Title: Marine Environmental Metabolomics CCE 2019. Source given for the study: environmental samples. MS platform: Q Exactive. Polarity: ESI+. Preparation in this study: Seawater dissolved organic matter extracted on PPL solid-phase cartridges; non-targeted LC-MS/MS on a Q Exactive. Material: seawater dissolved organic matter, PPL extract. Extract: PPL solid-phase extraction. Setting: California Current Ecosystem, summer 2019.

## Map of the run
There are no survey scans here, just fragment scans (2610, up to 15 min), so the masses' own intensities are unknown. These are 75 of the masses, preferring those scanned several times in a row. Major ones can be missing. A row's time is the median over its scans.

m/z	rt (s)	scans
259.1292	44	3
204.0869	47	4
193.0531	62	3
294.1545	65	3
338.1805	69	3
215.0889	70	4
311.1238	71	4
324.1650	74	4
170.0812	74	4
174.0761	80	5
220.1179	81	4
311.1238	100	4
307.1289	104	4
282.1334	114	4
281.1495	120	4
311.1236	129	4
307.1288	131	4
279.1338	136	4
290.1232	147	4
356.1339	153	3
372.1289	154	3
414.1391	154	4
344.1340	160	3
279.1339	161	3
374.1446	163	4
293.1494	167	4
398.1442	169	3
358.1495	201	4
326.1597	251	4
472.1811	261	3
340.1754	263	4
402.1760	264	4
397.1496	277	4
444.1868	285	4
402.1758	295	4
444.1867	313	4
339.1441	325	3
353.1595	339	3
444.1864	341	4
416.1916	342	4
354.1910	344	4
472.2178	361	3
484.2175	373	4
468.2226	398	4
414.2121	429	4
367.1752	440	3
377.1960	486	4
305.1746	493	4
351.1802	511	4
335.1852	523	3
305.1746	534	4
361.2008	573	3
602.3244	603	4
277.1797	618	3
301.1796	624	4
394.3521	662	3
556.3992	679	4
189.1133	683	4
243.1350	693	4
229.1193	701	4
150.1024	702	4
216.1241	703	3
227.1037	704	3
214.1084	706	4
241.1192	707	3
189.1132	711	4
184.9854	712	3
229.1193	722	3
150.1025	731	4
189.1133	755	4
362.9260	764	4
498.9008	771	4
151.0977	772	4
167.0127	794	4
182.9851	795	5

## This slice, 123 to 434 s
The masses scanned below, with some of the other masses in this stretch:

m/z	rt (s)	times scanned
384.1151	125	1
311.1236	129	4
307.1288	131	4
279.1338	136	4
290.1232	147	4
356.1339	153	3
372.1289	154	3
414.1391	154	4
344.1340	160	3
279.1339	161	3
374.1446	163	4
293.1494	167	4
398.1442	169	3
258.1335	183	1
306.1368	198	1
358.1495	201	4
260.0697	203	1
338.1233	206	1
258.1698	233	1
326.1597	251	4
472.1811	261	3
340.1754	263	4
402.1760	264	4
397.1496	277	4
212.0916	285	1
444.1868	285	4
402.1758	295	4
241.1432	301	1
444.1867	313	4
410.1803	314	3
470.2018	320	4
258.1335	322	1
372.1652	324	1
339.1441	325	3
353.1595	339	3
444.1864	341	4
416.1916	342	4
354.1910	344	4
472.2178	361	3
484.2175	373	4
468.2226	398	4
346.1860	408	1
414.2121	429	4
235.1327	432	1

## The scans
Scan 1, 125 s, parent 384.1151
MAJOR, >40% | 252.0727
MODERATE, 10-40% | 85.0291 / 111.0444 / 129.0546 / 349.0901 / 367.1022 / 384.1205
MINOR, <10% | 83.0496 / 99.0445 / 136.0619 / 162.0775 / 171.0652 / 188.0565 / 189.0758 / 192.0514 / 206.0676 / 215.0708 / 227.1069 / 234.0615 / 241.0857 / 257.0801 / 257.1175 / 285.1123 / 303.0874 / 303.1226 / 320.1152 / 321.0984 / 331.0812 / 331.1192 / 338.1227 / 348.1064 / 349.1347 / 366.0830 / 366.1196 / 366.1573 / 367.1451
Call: Tentatively S-N6-succinyladenosine, O=C(O)CC(Nc1ncnc2c1ncn2C1OC(CO)C(O)C1O)C(=O)O (C14H17N5O8, [M+H]+). Confidence 0.57.
Candidates for C14H17N5O8 [M+H]+, with the chance of each:
  S-N6-succinyladenosine, O=C(O)CC(Nc1ncnc2c1ncn2C1OC(CO)C(O)C1O)C(=O)O: 0.57
  other: 0.43
Peaks:
  384.1205 = C14H18N5O8+ precursor
  252.0727 = C9H10N5O4+
  234.0615 = C8H12NO7+
  206.0676 = C8H8N5O2+
  189.0758 = C8H13O5+
  171.0652 = C8H11O4+
  136.0619 = C5H6N5+
  129.0546 = C6H9O3+
  111.0444 = C6H7O2+
  85.0291 = C4H5O2+
  83.0496 = C5H7O+

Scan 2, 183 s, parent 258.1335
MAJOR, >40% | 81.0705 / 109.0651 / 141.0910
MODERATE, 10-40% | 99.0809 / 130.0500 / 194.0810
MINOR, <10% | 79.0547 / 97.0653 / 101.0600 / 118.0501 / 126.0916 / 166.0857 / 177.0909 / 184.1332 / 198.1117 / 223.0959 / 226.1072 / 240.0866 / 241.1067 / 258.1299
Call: Composition C12H20NO5+; not identified further. Confidence 1.00.
Peaks:
  226.1072 = C11H16NO4+ (CH4O lost)
  194.0810 = C10H12NO3+
  184.1332 = C10H18NO2+ (C2H2O3 lost)
  166.0857 = C9H12NO2+ (C3H8O3 lost)
  141.0910 = C8H13O2+
  130.0500 = C5H8NO3+
  126.0916 = C7H12NO+
  118.0501 = C4H8NO3+
  109.0651 = C7H9O+
  99.0809 = C6H11O+
  81.0705 = C6H9+
  79.0547 = C6H7+

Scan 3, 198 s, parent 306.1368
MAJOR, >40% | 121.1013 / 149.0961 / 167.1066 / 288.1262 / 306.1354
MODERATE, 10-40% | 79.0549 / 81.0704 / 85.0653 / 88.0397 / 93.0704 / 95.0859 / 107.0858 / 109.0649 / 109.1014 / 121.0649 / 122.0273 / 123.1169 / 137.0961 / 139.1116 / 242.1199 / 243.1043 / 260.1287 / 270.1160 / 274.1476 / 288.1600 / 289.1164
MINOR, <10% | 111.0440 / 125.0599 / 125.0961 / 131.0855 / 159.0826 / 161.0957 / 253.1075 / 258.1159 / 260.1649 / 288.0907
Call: Best ion formula, uncertain: C13H24NO5S+. Confidence 0.82.
Peaks:
  306.1354 = C13H24NO5S+ precursor
  288.1262 = C13H22NO4S+ (H2O lost)
  270.1160 = C13H20NO3S+ (2 H2O lost)
  258.1159 = C12H20NO3S+ (CH4O2 lost)
  167.1066 = C10H15O2+
  161.0957 = C11H13O+
  149.0961 = C10H13O+
  139.1116 = C9H15O+
  137.0961 = C9H13O+
  131.0855 = C10H11+
  125.0961 = C8H13O+
  125.0599 = C7H9O2+
  123.1169 = C9H15+
  122.0273 = C3H8NO2S+
  121.1013 = C9H13+
  121.0649 = C8H9O+
  111.0440 = C6H7O2+
  109.1014 = C8H13+
  109.0649 = C7H9O+
  107.0858 = C8H11+
  95.0859 = C7H11+
  93.0704 = C7H9+
  88.0397 = C3H6NO2+
  85.0653 = C5H9O+
  81.0704 = C6H9+
  79.0549 = C6H7+

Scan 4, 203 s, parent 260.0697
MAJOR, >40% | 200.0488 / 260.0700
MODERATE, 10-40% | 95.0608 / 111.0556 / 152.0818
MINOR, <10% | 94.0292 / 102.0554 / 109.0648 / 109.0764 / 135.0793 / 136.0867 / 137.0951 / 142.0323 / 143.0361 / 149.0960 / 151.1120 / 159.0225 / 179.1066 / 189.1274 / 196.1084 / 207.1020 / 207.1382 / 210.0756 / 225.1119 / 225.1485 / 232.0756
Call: Likely formula C9H13N3O4S ([M+H]+, ion C9H14N3O4S+). Confidence 0.94. Likely class: Carboxylic acids and derivatives.
Peaks:
  260.0700 = C9H14N3O4S+ precursor
  232.0756 = C8H14N3O3S+ (CO lost)
  200.0488 = C7H10N3O2S+ (C2H4O2 lost)
  196.1084 = C9H14N3O2+ (O2S lost)
  152.0818 = C7H10N3O+
  136.0867 = C7H10N3+
  111.0556 = C5H7N2O+
  109.0764 = C6H9N2+
  102.0554 = C4H8NO2+
  95.0608 = C5H7N2+
  94.0292 = C5H4NO+

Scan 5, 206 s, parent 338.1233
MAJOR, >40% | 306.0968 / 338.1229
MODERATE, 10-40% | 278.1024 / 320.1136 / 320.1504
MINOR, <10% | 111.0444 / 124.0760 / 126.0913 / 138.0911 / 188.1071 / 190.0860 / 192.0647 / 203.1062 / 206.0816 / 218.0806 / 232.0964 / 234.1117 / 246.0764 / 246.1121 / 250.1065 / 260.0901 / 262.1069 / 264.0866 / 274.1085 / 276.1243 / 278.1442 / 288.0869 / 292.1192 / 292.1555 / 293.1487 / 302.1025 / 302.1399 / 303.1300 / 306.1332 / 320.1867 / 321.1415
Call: Composition C16H20NO7+; not identified further. Confidence 1.00.
Peaks:
  338.1229 = C16H20NO7+ precursor
  320.1136 = C16H18NO6+ (H2O lost)
  306.0968 = C15H16NO6+ (CH4O lost)
  302.1025 = C16H16NO5+ (2 H2O lost)
  292.1192 = C15H18NO5+ (CH2O2 lost)
  288.0869 = C15H14NO5+
  278.1024 = C14H16NO5+ (C2H4O2 lost)
  274.1085 = C15H16NO4+ (CH2O2 + H2O lost)
  264.0866 = C13H14NO5+ (C3H6O2 lost)
  246.1121 = C14H16NO3+ (C2H4O4 lost)
  246.0764 = C13H12NO4+ (C3H8O3 lost)
  232.0964 = C13H14NO3+

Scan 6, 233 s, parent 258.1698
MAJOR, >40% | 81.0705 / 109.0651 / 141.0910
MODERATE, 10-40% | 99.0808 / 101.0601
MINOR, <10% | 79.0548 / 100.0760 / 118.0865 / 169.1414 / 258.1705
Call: Composition C13H24NO4+; not identified further. Confidence 0.99.
Peaks:
  258.1705 = C13H24NO4+ precursor
  141.0910 = C8H13O2+
  118.0865 = C5H12NO2+
  109.0651 = C7H9O+
  101.0601 = C5H9O2+
  99.0808 = C6H11O+
  81.0705 = C6H9+
  79.0548 = C6H7+

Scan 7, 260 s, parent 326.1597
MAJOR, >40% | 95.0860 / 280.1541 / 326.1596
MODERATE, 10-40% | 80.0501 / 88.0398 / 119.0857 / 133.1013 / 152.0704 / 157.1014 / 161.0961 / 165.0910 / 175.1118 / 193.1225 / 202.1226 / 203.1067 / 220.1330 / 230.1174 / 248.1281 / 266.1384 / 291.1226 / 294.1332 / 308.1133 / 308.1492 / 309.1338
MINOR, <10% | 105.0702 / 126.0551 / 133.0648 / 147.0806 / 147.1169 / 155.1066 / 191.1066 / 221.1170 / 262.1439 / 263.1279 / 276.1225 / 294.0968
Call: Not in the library, but it fragments like 3-Pyrrolidineacetic acid, 2-carboxy-4-[(1Z,3E,5R)-5-carboxy-1-methyl-1,3-hexadien-1-yl]-, (2S,3S,4S)- (CC(=CC=CC(C)C(=O)O)C1CNC(C(=O)O)C1CC(=O)O) offset by +14.0157 = +CH2. 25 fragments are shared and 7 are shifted. Likely C16H23NO6, observed as [M+H]+. The link is tentative.
Peaks:
  326.1596 = C16H24NO6+ precursor
  308.1492 = C16H22NO5+ (H2O lost)
  280.1541 = C15H22NO4+ (CH2O2 lost)
  266.1384 = C14H20NO4+ (C2H4O2 lost)
  262.1439 = C15H20NO3+ (CH2O2 + H2O lost)
  248.1281 = C14H18NO3+ (C2H6O3 lost)
  230.1174 = C14H16NO2+
  221.1170 = C13H17O3+
  220.1330 = C13H18NO2+
  203.1067 = C13H15O2+
  202.1226 = C13H16NO+
  193.1225 = C12H17O2+
  191.1066 = C12H15O2+
  175.1118 = C12H15O+
  165.0910 = C10H13O2+
  161.0961 = C11H13O+
  155.1066 = C9H15O2+
  152.0704 = C8H10NO2+
  147.1169 = C11H15+
  147.0806 = C10H11O+
  133.0648 = C9H9O+
  126.0551 = C6H8NO2+
  119.0857 = C9H11+
  105.0702 = C8H9+
  95.0860 = C7H11+
  88.0398 = C3H6NO2+
  80.0501 = C5H6N+

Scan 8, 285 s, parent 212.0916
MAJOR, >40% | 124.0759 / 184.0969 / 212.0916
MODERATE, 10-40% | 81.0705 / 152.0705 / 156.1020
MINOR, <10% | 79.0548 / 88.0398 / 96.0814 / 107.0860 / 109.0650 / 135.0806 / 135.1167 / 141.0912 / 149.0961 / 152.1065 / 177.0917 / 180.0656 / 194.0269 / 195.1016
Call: Composition C10H14NO4+; not identified further. Confidence 0.99.
Peaks:
  212.0916 = C10H14NO4+ precursor
  184.0969 = C9H14NO3+ (CO lost)
  156.1020 = C8H14NO2+ (C2O2 lost)
  152.0705 = C8H10NO2+ (C2H4O2 lost)
  141.0912 = C8H13O2+ (C2HNO2 lost)
  124.0759 = C7H10NO+ (C3H4O3 lost)
  81.0705 = C6H9+

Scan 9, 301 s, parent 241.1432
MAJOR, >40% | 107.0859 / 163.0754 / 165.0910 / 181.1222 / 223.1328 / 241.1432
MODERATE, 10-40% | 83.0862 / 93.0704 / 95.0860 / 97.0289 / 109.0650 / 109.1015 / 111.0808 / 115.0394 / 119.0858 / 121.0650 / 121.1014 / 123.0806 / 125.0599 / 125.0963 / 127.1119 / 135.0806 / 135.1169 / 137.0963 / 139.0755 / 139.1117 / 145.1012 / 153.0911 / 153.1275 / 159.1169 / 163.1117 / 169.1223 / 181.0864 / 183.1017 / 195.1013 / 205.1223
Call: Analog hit: 2-((1S)-1-Hydroxypentyl)-4-methoxy-2,3-dihydropyran-6-one | CCCCC(O)C1CC(OC)=CC(=O)O1 | [M+H]+ | delta +26.0157 | +C2H2. (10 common, 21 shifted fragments) That gives C13H20O4 ([M+H]+). Treat the relationship as a lead only.
Peaks:
  241.1432 = C13H21O4+ precursor
  223.1328 = C13H19O3+ (H2O lost)
  205.1223 = C13H17O2+ (2 H2O lost)
  183.1017 = C10H15O3+ (C3H6O lost)
  181.1222 = C11H17O2+ (C2H4O2 lost)
  169.1223 = C10H17O2+ (C3H4O2 lost)
  165.0910 = C10H13O2+ (C3H8O2 lost)
  163.1117 = C11H15O+ (C2H6O3 lost)
  163.0754 = C10H11O2+
  153.1275 = C10H17O+ (C3H4O3 lost)
  139.1117 = C9H15O+
  139.0755 = C8H11O2+
  137.0963 = C9H13O+
  135.1169 = C10H15+
  135.0806 = C9H11O+
  125.0963 = C8H13O+
  123.0806 = C8H11O+
  121.1014 = C9H13+
  121.0650 = C8H9O+
  119.0858 = C9H11+
  111.0808 = C7H11O+
  109.1015 = C8H13+
  109.0650 = C7H9O+
  107.0859 = C8H11+
  95.0860 = C7H11+
  93.0704 = C7H9+
  83.0862 = C6H11+

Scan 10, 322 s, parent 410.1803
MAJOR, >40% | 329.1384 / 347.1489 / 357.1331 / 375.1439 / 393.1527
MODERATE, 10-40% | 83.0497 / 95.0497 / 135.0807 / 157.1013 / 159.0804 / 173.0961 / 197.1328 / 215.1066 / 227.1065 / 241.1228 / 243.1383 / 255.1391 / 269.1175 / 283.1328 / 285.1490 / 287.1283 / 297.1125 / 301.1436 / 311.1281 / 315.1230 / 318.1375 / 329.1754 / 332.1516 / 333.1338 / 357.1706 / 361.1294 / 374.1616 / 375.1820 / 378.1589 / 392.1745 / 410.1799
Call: Likely formula C20H24O8 ([M+NH4]+, ion C20H28NO8+). Confidence 0.95.
Peaks:
  410.1799 = C20H28NO8+ precursor
  375.1439 = C20H23O7+ (H2O + NH3 lost)
  374.1616 = C20H24NO6+ (2 H2O lost)
  361.1294 = C19H21O7+
  357.1331 = C20H21O6+ (2 H2O + NH3 lost)
  347.1489 = C19H23O6+ (CH5NO2 lost)
  333.1338 = C18H21O6+ (C2H7NO2 lost)
  329.1384 = C19H21O5+
  315.1230 = C18H19O5+
  311.1281 = C19H19O4+
  301.1436 = C18H21O4+
  297.1125 = C18H17O4+
  287.1283 = C17H19O4+
  285.1490 = C18H21O3+
  283.1328 = C18H19O3+
  269.1175 = C17H17O3+
  255.1391 = C17H19O2+
  243.1383 = C16H19O2+
  241.1228 = C16H17O2+
  227.1065 = C15H15O2+
  215.1066 = C14H15O2+
  197.1328 = C15H17+
  159.0804 = C11H11O+
  135.0807 = C9H11O+
  95.0497 = C6H7O+
  83.0497 = C5H7O+

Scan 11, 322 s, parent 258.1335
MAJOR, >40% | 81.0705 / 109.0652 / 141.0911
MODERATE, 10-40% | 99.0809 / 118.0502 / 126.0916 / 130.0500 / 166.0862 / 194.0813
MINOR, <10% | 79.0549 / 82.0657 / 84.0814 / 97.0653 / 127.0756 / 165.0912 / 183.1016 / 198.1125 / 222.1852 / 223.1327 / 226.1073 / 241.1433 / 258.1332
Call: Composition C12H20NO5+; not identified further. Confidence 1.00.
Peaks:
  258.1332 = C12H20NO5+ precursor
  226.1073 = C11H16NO4+ (CH4O lost)
  198.1125 = C10H16NO3+ (C2H4O2 lost)
  194.0813 = C10H12NO3+
  183.1016 = C10H15O3+ (C2H5NO2 lost)
  166.0862 = C9H12NO2+ (C3H8O3 lost)
  141.0911 = C8H13O2+
  130.0500 = C5H8NO3+
  127.0756 = C7H11O2+
  126.0916 = C7H12NO+
  118.0502 = C4H8NO3+
  109.0652 = C7H9O+
  99.0809 = C6H11O+
  84.0814 = C5H10N+
  81.0705 = C6H9+
  79.0549 = C6H7+

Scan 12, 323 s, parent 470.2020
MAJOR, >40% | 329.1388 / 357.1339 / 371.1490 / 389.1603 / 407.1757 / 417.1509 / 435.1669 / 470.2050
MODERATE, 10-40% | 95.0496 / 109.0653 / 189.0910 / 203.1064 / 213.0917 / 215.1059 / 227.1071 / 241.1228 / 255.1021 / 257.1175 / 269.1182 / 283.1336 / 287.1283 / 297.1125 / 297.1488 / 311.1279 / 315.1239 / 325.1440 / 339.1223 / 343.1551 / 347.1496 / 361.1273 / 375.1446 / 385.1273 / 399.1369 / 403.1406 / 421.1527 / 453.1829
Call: Composition C22H32NO10+; not identified further. Confidence 0.97.
Peaks:
  470.2050 = C22H32NO10+ precursor
  435.1669 = C22H27O9+ (H2O + NH3 lost)
  403.1406 = C21H23O8+
  389.1603 = C21H25O7+
  375.1446 = C20H23O7+
  371.1490 = C21H23O6+
  357.1339 = C20H21O6+
  347.1496 = C19H23O6+
  343.1551 = C20H23O5+
  339.1223 = C20H19O5+
  329.1388 = C19H21O5+
  325.1440 = C20H21O4+
  311.1279 = C19H19O4+
  297.1488 = C19H21O3+
  287.1283 = C17H19O4+
  257.1175 = C16H17O3+
  255.1021 = C16H15O3+
  241.1228 = C16H17O2+
  227.1071 = C15H15O2+
  213.0917 = C14H13O2+
  203.1064 = C13H15O2+
  189.0910 = C12H13O2+
  109.0653 = C7H9O+
  95.0496 = C6H7O+

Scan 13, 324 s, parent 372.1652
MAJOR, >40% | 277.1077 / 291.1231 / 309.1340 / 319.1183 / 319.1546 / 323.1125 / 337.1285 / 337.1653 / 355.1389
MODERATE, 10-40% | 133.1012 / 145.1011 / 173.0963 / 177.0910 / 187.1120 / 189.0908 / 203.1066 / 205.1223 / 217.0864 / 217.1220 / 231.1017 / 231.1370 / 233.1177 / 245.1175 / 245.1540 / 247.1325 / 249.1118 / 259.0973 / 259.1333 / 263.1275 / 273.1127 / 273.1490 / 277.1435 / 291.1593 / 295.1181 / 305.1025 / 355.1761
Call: Likely formula C17H22O8 ([M+NH4]+, ion C17H26NO8+). Confidence 0.94.
Peaks:
  355.1389 = C17H23O8+ (NH3 lost)
  337.1285 = C17H21O7+ (H2O + NH3 lost)
  323.1125 = C16H19O7+
  319.1183 = C17H19O6+ (2 H2O + NH3 lost)
  309.1340 = C16H21O6+ (CH5NO2 lost)
  305.1025 = C16H17O6+
  295.1181 = C15H19O6+ (C2H7NO2 lost)
  291.1231 = C16H19O5+
  277.1435 = C16H21O4+ (CH5NO4 lost)
  277.1077 = C15H17O5+
  273.1127 = C16H17O4+
  263.1275 = C15H19O4+
  259.1333 = C16H19O3+
  259.0973 = C15H15O4+
  249.1118 = C14H17O4+
  247.1325 = C15H19O3+
  245.1540 = C16H21O2+
  245.1175 = C15H17O3+
  233.1177 = C14H17O3+
  231.1017 = C14H15O3+
  217.1220 = C14H17O2+
  205.1223 = C13H17O2+
  203.1066 = C13H15O2+
  189.0908 = C12H13O2+
  187.1120 = C13H15O+
  177.0910 = C11H13O2+

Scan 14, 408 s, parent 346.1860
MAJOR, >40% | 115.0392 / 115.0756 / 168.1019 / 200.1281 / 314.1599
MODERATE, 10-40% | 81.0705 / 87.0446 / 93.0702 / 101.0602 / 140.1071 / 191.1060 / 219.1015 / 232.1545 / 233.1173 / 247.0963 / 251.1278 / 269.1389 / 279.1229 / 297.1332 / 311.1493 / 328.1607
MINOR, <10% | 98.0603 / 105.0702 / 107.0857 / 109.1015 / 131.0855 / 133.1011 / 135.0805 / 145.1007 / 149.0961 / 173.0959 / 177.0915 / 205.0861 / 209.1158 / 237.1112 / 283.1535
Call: Composition C16H28NO7+; not identified further. Confidence 0.94.
Peaks:
  314.1599 = C15H24NO6+ (CH4O lost)
  311.1493 = C16H23O6+ (H2O + NH3 lost)
  297.1332 = C15H21O6+
  279.1229 = C15H19O5+
  269.1389 = C14H21O5+ (C2H7NO2 lost)
  251.1278 = C14H19O4+
  247.0963 = C14H15O4+
  233.1173 = C14H17O3+
  232.1545 = C11H22NO4+
  219.1015 = C13H15O3+
  200.1281 = C10H18NO3+
  177.0915 = C11H13O2+
  168.1019 = C9H14NO2+
  149.0961 = C10H13O+
  135.0805 = C9H11O+
  131.0855 = C10H11+
  115.0756 = C6H11O2+
  115.0392 = C5H7O3+
  109.1015 = C8H13+
  107.0857 = C8H11+
  105.0702 = C8H9+
  101.0602 = C5H9O2+
  93.0702 = C7H9+
  87.0446 = C4H7O2+
  81.0705 = C6H9+

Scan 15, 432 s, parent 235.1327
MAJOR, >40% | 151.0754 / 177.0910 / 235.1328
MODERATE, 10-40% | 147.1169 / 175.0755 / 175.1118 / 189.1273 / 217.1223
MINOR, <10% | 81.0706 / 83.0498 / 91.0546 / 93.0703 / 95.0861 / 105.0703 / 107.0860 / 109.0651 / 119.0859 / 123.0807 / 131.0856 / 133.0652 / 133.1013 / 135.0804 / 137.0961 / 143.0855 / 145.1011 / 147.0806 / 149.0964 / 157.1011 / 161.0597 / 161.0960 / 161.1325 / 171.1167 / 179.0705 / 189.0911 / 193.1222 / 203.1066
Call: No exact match. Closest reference: Alloalantolactone, C=C1C(=O)OC2CC3(C)CCCC(C)=C3CC12 ([M+H]+ 233.1536), shifted by +1.9793 (+O -CH2). (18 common, 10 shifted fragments) That gives C14H18O3 ([M+H]+). The scaffold is a hypothesis.
Peaks:
  235.1328 = C14H19O3+ precursor
  217.1223 = C14H17O2+ (H2O lost)
  189.1273 = C13H17O+ (CH2O2 lost)
  189.0911 = C12H13O2+ (C2H6O lost)
  179.0705 = C10H11O3+ (C4H8 lost)
  177.0910 = C11H13O2+ (C3H6O lost)
  175.0755 = C11H11O2+ (C3H8O lost)
  161.1325 = C12H17+ (C2H2O3 lost)
  161.0960 = C11H13O+ (C3H6O2 lost)
  161.0597 = C10H9O2+ (C4H10O lost)
  151.0754 = C9H11O2+ (C5H8O lost)
  149.0964 = C10H13O+ (C4H6O2 lost)
  147.1169 = C11H15+ (C3H4O3 lost)
  147.0806 = C10H11O+ (C4H8O2 lost)
  143.0855 = C11H11+ (C3H8O3 lost)
  135.0804 = C9H11O+
  133.0652 = C9H9O+
  131.0856 = C10H11+
  123.0807 = C8H11O+
  119.0859 = C9H11+
  109.0651 = C7H9O+
  107.0860 = C8H11+
  105.0703 = C8H9+
  95.0861 = C7H11+
  93.0703 = C7H9+
  91.0546 = C7H7+
  83.0498 = C5H7O+
  81.0706 = C6H9+

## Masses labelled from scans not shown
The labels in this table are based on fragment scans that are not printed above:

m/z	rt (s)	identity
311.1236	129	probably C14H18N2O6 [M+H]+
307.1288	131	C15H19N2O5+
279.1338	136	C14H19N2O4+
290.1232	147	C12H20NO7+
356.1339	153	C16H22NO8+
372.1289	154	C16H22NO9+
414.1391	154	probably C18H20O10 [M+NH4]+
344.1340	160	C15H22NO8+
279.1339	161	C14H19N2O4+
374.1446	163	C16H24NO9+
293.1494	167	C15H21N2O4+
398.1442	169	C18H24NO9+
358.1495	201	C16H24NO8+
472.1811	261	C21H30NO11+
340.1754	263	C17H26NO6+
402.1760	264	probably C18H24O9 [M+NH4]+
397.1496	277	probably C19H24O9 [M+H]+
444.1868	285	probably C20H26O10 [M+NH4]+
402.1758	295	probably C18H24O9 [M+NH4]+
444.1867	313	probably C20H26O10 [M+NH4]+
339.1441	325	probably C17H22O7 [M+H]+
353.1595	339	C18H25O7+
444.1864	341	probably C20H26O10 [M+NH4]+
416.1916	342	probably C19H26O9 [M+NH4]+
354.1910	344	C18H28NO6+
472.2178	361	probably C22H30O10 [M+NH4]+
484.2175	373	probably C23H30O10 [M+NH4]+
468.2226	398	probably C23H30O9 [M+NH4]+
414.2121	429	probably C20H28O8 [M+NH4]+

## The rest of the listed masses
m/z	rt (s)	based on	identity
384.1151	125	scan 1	tentatively S-N6-succinyladenosine, C14H17N5O8 [M+H]+
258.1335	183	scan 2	C12H20NO5+
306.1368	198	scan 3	tentatively C13H24NO5S+
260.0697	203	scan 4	probably C9H13N3O4S [M+H]+
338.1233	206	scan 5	C16H20NO7+
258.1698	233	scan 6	C13H24NO4+
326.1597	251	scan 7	probably C16H23NO6 [M+H]+
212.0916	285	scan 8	C10H14NO4+
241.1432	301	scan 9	probably C13H20O4 [M+H]+
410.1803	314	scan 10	probably C20H24O8 [M+NH4]+
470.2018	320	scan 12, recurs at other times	C22H32NO10+ (perhaps background, or a peak's tail)
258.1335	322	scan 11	C12H20NO5+
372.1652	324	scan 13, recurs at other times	probably C17H22O8 [M+NH4]+ (perhaps background, or a peak's tail)
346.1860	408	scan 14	C16H28NO7+
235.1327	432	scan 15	probably C14H18O3 [M+H]+